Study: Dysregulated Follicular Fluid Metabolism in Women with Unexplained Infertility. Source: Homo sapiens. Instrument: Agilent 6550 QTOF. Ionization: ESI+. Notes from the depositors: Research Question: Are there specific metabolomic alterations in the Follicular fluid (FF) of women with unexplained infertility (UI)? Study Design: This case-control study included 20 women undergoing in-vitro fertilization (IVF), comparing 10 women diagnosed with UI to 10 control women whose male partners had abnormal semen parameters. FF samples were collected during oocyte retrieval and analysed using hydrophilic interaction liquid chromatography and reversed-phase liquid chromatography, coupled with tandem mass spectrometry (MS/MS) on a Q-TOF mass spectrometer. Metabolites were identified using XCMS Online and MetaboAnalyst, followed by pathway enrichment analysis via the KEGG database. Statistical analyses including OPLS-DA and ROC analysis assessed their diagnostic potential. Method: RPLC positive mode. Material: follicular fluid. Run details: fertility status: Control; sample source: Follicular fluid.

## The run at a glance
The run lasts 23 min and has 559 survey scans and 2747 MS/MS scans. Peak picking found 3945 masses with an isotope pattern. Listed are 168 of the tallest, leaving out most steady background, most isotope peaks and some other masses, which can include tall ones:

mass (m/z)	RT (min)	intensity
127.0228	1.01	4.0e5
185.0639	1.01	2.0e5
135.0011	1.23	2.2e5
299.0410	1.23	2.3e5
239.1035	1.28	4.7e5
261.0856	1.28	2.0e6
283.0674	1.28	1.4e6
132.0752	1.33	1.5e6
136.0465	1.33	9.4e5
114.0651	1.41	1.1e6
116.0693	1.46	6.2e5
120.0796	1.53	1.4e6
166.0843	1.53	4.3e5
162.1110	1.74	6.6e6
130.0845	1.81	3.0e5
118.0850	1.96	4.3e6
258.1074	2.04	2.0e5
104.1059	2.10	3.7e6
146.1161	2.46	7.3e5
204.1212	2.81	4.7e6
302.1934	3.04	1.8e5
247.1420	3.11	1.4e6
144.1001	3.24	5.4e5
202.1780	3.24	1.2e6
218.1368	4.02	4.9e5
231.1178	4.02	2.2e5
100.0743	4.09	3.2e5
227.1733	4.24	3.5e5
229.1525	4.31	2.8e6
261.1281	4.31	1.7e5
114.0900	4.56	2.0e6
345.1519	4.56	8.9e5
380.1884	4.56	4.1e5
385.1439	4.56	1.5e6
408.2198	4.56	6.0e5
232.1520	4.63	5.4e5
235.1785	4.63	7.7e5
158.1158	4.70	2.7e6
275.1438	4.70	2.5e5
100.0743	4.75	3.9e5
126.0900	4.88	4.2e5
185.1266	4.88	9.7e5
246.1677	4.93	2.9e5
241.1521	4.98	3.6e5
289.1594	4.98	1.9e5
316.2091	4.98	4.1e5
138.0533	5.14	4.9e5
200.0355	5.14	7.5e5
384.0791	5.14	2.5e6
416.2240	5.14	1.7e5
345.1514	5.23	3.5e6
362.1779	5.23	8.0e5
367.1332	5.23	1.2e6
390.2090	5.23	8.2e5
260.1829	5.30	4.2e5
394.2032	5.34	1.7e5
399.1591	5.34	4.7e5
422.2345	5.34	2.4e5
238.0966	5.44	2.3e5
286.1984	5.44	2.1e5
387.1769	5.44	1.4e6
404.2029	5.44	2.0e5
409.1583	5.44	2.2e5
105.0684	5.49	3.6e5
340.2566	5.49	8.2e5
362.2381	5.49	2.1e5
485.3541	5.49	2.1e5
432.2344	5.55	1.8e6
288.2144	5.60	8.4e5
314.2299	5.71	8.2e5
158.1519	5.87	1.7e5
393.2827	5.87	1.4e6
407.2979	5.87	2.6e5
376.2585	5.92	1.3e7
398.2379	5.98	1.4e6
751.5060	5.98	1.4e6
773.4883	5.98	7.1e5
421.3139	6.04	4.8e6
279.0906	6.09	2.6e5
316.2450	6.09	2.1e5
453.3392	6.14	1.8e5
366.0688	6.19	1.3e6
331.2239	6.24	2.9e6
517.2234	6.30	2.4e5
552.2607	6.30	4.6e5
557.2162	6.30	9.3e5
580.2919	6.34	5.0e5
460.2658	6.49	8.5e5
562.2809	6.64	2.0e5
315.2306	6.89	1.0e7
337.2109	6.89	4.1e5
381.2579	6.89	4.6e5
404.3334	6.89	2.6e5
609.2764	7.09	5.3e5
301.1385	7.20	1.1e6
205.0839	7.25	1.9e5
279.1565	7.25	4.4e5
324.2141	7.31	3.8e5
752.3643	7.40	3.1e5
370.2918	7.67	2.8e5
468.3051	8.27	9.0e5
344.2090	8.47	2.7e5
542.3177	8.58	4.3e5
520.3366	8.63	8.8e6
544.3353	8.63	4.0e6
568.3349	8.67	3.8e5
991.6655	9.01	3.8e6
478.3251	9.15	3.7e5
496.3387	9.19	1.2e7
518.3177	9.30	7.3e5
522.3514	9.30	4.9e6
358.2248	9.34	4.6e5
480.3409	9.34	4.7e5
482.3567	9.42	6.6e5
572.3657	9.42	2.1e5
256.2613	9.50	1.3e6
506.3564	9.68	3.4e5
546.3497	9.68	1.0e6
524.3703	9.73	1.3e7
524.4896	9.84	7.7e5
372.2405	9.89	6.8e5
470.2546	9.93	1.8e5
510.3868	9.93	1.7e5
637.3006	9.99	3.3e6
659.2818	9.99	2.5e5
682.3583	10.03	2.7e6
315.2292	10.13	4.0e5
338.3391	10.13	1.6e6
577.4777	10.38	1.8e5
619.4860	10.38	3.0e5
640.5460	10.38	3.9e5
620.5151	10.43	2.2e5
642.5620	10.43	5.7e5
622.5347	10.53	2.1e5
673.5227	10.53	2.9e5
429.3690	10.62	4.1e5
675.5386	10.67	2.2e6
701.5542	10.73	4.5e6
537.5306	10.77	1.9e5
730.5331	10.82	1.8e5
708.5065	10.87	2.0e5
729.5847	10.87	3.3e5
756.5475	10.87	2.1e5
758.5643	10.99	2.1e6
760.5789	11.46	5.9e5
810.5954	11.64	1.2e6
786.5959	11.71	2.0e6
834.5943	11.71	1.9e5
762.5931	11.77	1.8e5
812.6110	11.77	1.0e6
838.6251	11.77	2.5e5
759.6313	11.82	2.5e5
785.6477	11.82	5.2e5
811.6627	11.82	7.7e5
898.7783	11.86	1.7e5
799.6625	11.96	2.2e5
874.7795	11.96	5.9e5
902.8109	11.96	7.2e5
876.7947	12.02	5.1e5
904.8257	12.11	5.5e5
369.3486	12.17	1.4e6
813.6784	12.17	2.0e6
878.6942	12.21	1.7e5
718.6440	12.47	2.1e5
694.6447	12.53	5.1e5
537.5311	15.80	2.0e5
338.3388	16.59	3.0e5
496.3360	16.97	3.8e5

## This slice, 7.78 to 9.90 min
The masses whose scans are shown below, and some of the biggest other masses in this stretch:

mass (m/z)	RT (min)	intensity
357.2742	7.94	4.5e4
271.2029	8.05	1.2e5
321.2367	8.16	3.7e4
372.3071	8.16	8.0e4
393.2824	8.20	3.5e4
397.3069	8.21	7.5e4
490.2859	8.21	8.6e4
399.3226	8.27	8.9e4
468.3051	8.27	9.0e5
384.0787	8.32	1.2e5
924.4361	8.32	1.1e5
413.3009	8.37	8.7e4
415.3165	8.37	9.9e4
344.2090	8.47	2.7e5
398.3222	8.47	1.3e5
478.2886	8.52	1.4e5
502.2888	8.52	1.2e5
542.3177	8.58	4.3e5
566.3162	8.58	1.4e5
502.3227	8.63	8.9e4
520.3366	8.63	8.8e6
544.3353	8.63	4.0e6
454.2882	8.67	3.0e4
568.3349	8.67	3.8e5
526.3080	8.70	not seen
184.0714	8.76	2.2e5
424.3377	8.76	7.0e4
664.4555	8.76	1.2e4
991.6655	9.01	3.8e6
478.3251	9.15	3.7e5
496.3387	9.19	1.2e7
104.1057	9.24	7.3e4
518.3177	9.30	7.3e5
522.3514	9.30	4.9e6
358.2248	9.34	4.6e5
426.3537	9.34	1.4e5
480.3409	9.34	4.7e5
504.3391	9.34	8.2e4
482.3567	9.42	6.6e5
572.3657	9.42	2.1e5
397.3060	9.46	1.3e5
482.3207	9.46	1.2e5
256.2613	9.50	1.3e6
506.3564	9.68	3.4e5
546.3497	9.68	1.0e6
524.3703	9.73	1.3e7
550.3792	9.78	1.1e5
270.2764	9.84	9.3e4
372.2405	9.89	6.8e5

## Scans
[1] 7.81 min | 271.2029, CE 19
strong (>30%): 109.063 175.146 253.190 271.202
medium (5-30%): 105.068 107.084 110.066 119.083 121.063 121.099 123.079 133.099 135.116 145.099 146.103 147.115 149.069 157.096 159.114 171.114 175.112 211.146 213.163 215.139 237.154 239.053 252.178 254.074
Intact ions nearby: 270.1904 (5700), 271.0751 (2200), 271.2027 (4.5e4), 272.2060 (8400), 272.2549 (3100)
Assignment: Composition C19H27O+; not identified further. Confidence 1.00.
Peak assignments: 271.202 = precursor | 215.139 = C15H19O+ (loss of C4H8) | 211.146 = C16H19+ (loss of C3H8O) | 175.146 = C13H19+ (loss of C6H8O) | 171.114 = C13H15+ (loss of C6H12O) | 159.114 = C12H15+ (loss of C7H12O) | 147.115 = C11H15+ (loss of C8H12O) | 145.099 = C11H13+ (loss of C8H14O) | 135.116 = C10H15+ (loss of C9H12O) | 133.099 = C10H13+ (loss of C9H14O) | 123.079 = C8H11O+ (loss of C11H16) | 121.099 = C9H13+ (loss of C10H14O) | 121.063 = C8H9O+ (loss of C11H18) | 119.083 = C9H11+ (loss of C10H16O) | 109.063 = C7H9O+ (loss of C12H18) | 107.084 = C8H11+ (loss of C11H16O) | 105.068 = C8H9+ (loss of C11H18O)

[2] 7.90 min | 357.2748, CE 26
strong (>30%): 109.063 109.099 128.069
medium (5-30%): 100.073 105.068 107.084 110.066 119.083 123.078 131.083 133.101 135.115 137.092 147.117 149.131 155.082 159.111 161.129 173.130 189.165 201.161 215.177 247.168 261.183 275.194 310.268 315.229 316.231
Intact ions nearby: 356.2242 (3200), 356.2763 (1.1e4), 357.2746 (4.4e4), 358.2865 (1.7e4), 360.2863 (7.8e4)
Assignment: Composition C24H37O2+; not identified further. A better scan would help confirm this. Confidence 0.90.
Peak assignments: 315.229 = C21H31O2+ (loss of C3H6) | 261.183 = C17H25O2+ (loss of C7H12) | 215.177 = C16H23+ (loss of C8H14O2) | 201.161 = C15H21+ (loss of C9H16O2) | 173.130 = C13H17+ (loss of C11H20O2) | 149.131 = C11H17+ | 135.115 = C10H15+ | 133.101 = C10H13+ | 131.083 = C10H11+ | 123.078 = C8H11O+ | 119.083 = C9H11+ | 109.099 = C8H13+ | 109.063 = C7H9O+ | 107.084 = C8H11+ | 105.068 = C8H9+
Ranked candidates for C24H36O2 [M+H]+: CC(CCC(=O)O)C1CCC2C3CC=C4C=CCCC4(C)C3CCC12C (21%) | CC(CCC=O)C1CCC2C3CCC4=CC(=O)CCC4(C)C3CCC12C (12%) | not listed (67%)

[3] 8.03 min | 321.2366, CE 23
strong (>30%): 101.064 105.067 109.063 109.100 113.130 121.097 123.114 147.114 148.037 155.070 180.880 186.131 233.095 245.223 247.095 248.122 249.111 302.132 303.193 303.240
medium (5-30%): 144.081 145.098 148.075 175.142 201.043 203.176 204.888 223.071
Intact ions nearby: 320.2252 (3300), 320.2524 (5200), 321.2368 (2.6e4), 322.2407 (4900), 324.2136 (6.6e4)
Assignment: Low-mass fragments fit 109.100 C8H13+. Formula: undetermined. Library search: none.

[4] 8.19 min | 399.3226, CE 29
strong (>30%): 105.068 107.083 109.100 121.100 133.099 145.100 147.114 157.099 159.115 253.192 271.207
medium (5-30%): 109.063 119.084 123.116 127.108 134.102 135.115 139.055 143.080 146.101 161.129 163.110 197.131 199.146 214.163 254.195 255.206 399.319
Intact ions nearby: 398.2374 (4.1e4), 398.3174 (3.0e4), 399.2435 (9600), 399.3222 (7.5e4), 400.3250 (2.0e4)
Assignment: Composition C27H43O2+; not identified further. Confidence 0.99.
Peak assignments: 399.319 = precursor | 253.192 = C19H25+ (loss of C8H18O2) | 199.146 = C15H19+ | 197.131 = C15H17+ | 163.110 = C11H15O+ | 159.115 = C12H15+ | 157.099 = C12H13+ | 147.114 = C11H15+ | 145.100 = C11H13+ | 135.115 = C10H15+ | 133.099 = C10H13+ | 123.116 = C9H15+ | 121.100 = C9H13+ | 119.084 = C9H11+ | 109.100 = C8H13+ | 109.063 = C7H9O+ | 105.068 = C8H9+

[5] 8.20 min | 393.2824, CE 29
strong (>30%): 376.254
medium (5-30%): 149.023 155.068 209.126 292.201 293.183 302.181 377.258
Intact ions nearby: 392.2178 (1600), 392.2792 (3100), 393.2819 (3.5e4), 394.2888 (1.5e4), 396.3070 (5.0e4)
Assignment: Likely formula C21H33N3O3 ([M+NH4]+, ion C21H37N4O3+). Confidence 0.86. Class: Benzene and substituted derivatives.
Peak assignments: 376.254 = C21H34N3O3+ (loss of NH3) | 293.183 = C16H25N2O3+ (loss of C5H12N2) | 209.126 = C11H17N2O2+ (loss of C10H20N2O) | 155.068 = C8H11O3+
Ranked candidates for C21H33N3O3 [M+NH4]+: CC(C)(C)C(=O)Nc1cc(NC(=O)C(C)(C)C)cc(NC(=O)C(C)(C)C)c1 (52%) | N-[3,5-bis(2-methylbutanoylamino)phenyl]-2-methylbutanamide, CCC(C)C(=O)Nc1cc(NC(=O)C(C)CC)cc(NC(=O)C(C)CC)c1 (5%) | not listed (43%)

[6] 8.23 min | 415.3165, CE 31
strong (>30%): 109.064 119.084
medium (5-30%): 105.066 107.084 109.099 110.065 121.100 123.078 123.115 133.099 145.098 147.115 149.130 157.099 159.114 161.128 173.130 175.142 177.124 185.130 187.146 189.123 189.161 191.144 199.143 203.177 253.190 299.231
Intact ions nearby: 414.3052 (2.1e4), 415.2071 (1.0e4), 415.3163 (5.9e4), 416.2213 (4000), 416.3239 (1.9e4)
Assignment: Likely formula C27H42O3 ([M+H]+, ion C27H43O3+). Confidence 0.92. Class: Steroids and steroid derivatives.
Peak assignments: 203.177 = C15H23+ | 189.161 = C14H21+ | 187.146 = C14H19+ | 185.130 = C14H17+ | 173.130 = C13H17+ | 159.114 = C12H15+ | 157.099 = C12H13+ | 147.115 = C11H15+ | 133.099 = C10H13+ | 123.115 = C9H15+ | 121.100 = C9H13+ | 119.084 = C9H11+ | 109.099 = C8H13+ | 109.064 = C7H9O+ | 107.084 = C8H11+

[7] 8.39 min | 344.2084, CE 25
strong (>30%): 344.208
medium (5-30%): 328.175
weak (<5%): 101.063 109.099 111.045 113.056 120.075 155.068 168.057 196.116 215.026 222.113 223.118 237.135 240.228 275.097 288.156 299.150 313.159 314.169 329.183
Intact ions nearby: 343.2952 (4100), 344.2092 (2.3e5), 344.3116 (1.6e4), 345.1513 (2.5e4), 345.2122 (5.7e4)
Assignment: Likely Methyl violet 2B free base, CN(C)c1ccc(C(=C2C=CC(=N)C=C2)c2ccc(N(C)C)cc2)cc1 (C23H25N3, [M+H]+). Confidence 0.70.
Peak assignments: 344.208 = precursor | 329.183 = C22H23N3+• | 328.175 = C22H22N3+ (loss of CH4) | 299.150 = C21H19N2+ (loss of C2H7N) | 237.135 = C16H17N2+ (loss of C7H9N) | 222.113 = C15H14N2+• | 109.099 = C8H13+
Ranked candidates for C23H25N3 [M+H]+: Methyl violet 2B free base, CN(C)c1ccc(C(=C2C=CC(=N)C=C2)c2ccc(N(C)C)cc2)cc1 (70%) | not listed (30%)

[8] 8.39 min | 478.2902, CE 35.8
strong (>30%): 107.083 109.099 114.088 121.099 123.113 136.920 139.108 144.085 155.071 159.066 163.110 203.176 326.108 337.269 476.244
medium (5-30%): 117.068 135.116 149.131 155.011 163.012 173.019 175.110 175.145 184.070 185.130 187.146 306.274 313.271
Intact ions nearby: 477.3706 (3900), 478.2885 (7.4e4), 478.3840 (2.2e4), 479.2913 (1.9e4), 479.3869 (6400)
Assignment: Precursor ion composition C23H45NO7P+; no structure assigned.
Peak assignments: 337.269 = C21H37O3+ (loss of C2H8NO4P) | 313.271 = C19H37O3+ (loss of C4H8NO4P) | 306.274 = C20H36NO+ (loss of C3H9O6P) | 203.176 = C15H23+ | 187.146 = C14H19+ | 185.130 = C14H17+ | 184.070 = C5H15NO4P+ | 175.145 = C13H19+ | 175.110 = C12H15O+ | 173.019 = C3H10O6P+ | 163.110 = C11H15O+ | 159.066 = C10H9NO+• | 155.071 = C11H9N+• | 149.131 = C11H17+ | 135.116 = C10H15+ | 121.099 = C9H13+ | 117.068 = C9H9+ | 109.099 = C8H13+

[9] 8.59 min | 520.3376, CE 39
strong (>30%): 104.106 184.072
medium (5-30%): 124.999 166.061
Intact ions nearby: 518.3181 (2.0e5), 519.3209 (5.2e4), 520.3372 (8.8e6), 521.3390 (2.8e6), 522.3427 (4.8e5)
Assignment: Fragments are those of a lysophosphatidylcholine. Mass fits LPC 18:2, C26H50NO7P, as [M+H]+.
Peak assignments: 184.072 = C5H15NO4P+ | 166.061 = C5H13NO3P+ | 124.999 = C2H6O4P+ | 104.106 = C5H14NO+

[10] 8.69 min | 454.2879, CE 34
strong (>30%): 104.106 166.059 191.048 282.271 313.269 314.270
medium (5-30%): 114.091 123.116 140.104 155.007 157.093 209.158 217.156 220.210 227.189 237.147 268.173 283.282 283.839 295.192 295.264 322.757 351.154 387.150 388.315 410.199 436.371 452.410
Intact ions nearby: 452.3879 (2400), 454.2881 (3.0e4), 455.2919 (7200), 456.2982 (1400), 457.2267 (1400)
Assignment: [M+H]+ of LPE 16:0, C21H44NO7P (rule-based lipid annotation).
Peak assignments: 313.269 = C19H37O3+ (loss of C2H8NO4P) | 217.156 = C15H21O+

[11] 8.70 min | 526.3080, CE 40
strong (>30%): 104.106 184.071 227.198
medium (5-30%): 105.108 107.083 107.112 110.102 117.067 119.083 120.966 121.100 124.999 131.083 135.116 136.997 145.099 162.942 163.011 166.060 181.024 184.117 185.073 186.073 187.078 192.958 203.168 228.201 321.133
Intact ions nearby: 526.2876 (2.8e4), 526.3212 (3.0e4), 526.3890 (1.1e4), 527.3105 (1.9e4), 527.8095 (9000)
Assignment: Low-mass fragments fit 145.099 C11H13+, 135.116 C10H15+, 131.083 C10H11+, 121.100 C9H13+, 104.106 C5H14NO+. Possible markers: 104.106 (choline). Formula: undetermined. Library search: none.

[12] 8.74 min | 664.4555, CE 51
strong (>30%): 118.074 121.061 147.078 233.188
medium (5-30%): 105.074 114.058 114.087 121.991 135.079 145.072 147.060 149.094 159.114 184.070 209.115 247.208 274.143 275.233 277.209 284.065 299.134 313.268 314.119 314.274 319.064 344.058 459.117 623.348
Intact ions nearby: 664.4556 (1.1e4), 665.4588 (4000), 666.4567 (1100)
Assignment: Tentative composition C42H64O4P+. The selected precursor is its M+1 isotope peak.

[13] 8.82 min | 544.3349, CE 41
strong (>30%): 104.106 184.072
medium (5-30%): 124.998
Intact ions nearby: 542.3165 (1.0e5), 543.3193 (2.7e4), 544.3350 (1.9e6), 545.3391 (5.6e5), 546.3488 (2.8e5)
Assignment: Lipid: LPC 20:4 (C28H50NO7P, [M+H]+).
Peak assignments: 184.072 = C5H15NO4P+ | 124.998 = C2H6O4P+ | 104.106 = C5H14NO+

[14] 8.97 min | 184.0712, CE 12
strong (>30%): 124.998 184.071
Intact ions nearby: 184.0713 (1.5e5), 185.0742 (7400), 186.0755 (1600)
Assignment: Composition C5H15NO4P+; not identified further. A better scan would help confirm this. Confidence 0.98.
Peak assignments: 184.071 = precursor | 124.998 = C2H6O4P+ (loss of C3H9N)

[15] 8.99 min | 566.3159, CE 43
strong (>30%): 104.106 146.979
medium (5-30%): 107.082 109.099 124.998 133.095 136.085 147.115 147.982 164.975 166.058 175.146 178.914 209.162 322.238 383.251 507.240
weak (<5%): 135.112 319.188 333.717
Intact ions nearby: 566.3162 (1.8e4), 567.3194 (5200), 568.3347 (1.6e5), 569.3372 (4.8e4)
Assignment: Appears at about the same time as scan 13, and the two masses fit one molecule, C28H50NO7P, as [M+H]+ there and [M+Na]+ here. Tentatively the lipid LPC 20:4 (C28H50NO7P, [M+Na]+). Confidence 0.59.
Peak assignments: 507.240 = C25H41NaO7P+ (loss of C3H9N) | 319.188 = C19H27O4+ | 175.146 = C13H19+ | 147.115 = C11H15+ | 146.979 = C2H5NaO4P+ | 109.099 = C8H13+ | 104.106 = C5H14NO+

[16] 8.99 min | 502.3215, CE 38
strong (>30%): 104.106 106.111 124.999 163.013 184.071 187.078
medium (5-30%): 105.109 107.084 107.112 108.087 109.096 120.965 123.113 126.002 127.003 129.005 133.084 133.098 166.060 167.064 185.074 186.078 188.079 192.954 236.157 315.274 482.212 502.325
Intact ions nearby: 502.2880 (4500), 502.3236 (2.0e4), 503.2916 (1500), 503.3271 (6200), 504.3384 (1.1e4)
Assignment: Low-mass fragments fit 107.084 C8H11+, 104.106 C5H14NO+. Possible markers: 104.106 (choline). Formula: undetermined. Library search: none.

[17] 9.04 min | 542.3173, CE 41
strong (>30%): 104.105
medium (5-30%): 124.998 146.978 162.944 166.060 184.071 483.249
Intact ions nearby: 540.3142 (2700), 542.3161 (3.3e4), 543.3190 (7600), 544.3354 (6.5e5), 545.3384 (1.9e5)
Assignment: This mass peaks at the same time as that of scan 9, and together they fit one molecule, C26H50NO7P, as [M+H]+ there and [M+Na]+ here. Likely the lipid LPC 18:2 (C26H50NO7P, [M+Na]+). Confidence 0.78.
Peak assignments: 104.105 = C5H14NO+

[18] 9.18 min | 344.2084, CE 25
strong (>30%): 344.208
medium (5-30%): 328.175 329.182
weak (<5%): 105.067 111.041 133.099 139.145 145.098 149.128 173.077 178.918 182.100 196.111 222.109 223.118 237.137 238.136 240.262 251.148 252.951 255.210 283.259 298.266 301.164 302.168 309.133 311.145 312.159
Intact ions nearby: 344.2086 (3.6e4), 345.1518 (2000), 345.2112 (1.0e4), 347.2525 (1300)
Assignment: Composition C23H26N3+; not identified further. A better scan would help confirm this.

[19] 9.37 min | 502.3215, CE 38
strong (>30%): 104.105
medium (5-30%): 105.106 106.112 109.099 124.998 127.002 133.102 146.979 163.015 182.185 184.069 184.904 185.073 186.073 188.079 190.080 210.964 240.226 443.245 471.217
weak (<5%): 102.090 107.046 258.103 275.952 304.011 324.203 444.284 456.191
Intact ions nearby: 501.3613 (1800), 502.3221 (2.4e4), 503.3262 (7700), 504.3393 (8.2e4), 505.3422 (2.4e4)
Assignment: Tentatively the lipid LPC O-16:1 (C24H50NO6P, [M+Na]+). Confidence 0.58.
Peak assignments: 109.099 = C8H13+ | 107.046 = C5H8NaO+ | 104.105 = C5H14NO+ | 102.090 = C5H12NO+

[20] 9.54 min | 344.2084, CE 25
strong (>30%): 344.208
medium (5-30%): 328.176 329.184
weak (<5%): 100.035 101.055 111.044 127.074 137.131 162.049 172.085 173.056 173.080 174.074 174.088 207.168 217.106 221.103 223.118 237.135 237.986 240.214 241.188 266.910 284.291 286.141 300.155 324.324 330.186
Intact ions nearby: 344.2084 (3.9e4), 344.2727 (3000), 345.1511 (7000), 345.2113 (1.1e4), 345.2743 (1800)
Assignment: Tentative composition C23H26N3+. Confidence 0.58.
Peak assignments: 344.208 = precursor | 329.184 = C22H23N3+• | 328.176 = C22H22N3+ (loss of CH4) | 237.135 = C16H17N2+ (loss of C7H9N) | 221.103 = C15H13N2+ (loss of C8H13N) | 172.085 = C10H10N3+ (loss of C13H16) | 137.131 = C10H17+
Ranked candidates for C23H25N3 [M+H]+: Methyl violet 2B free base, CN(C)c1ccc(C(=C2C=CC(=N)C=C2)c2ccc(N(C)C)cc2)cc1 (24%) | not listed (76%)

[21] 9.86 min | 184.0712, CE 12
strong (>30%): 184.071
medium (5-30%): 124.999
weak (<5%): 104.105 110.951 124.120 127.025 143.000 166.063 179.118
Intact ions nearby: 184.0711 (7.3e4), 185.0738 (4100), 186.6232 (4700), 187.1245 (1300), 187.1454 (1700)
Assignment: Composition C5H15NO4P+; not identified further. A better scan would help confirm this. Confidence 0.98.
Peak assignments: 184.071 = precursor | 124.999 = C2H6O4P+ (loss of C3H9N) | 104.105 = C5H14NO+ (loss of HPO3)

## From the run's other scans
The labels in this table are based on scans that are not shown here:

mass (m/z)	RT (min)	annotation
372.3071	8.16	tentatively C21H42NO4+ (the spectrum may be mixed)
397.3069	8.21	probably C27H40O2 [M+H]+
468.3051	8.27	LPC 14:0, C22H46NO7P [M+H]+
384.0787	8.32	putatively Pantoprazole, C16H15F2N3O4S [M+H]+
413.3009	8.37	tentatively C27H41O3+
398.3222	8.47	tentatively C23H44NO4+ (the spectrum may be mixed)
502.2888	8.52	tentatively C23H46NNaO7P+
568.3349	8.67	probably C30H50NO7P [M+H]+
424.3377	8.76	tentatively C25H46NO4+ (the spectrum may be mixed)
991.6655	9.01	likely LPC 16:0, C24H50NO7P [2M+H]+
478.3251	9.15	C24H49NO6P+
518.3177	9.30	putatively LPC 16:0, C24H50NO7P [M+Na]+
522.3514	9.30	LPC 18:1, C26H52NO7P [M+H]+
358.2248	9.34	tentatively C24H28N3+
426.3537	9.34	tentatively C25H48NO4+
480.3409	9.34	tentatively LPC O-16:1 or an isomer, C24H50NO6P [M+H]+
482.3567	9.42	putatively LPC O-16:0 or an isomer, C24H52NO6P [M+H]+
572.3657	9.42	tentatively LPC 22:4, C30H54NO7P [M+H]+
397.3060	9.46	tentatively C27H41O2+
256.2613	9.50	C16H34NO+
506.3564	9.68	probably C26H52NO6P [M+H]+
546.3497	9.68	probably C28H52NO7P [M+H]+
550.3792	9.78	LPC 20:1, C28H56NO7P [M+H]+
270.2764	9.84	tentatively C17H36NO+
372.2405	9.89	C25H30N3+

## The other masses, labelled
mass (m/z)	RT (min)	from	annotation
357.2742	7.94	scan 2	probably C24H37O2+
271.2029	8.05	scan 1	C19H27O+
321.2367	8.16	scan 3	unknown
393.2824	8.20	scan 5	probably C21H33N3O3 [M+NH4]+
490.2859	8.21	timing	probably [M+Na]+ of the molecule that gives 468.3051 (LPC 14:0)
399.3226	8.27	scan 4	C27H43O2+
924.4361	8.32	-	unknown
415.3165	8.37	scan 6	probably C27H42O3 [M+H]+
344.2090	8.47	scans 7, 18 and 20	likely Methyl violet 2B free base, C23H25N3 [M+H]+, usually a lab contaminant
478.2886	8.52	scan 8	C23H45NO7P+
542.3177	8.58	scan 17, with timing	probably [M+Na]+ of the molecule that gives 520.3366 (LPC 18:2)
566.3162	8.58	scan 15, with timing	probably [M+Na]+ of the molecule that gives 544.3353 (LPC 20:4)
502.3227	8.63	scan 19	tentatively LPC O-16:1, C24H50NO6P [M+Na]+
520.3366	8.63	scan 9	LPC 18:2, C26H50NO7P [M+H]+
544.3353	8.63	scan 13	LPC 20:4, C28H50NO7P [M+H]+
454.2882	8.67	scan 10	LPE 16:0, C21H44NO7P [M+H]+
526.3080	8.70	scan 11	unknown
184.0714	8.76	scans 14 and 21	probably C5H15NO4P+
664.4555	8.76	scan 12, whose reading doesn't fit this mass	unknown
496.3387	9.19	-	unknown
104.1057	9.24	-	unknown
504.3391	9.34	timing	probably [M+Na]+ of the molecule that gives 482.3567 (putatively LPC O-16:0 or an isomer)
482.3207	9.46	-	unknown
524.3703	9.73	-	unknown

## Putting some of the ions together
- At 8.27 min, 2 masses probably come from one molecule, LPC 14:0 (C22H46NO7P): 468.3051 [M+H]+ and 490.2859 [M+Na]+.
- At 8.63 min, 2 masses probably come from one molecule, LPC 18:2 (C26H50NO7P): 520.3366 [M+H]+ and 542.3177 [M+Na]+.
- At 8.63 min, 2 masses probably come from one molecule, LPC 20:4 (C28H50NO7P): 544.3353 [M+H]+ and 566.3162 [M+Na]+.
- At 9.42 min, 2 masses probably come from one molecule, putatively LPC O-16:0 or an isomer (C24H52NO6P): 482.3567 [M+H]+ and 504.3391 [M+Na]+.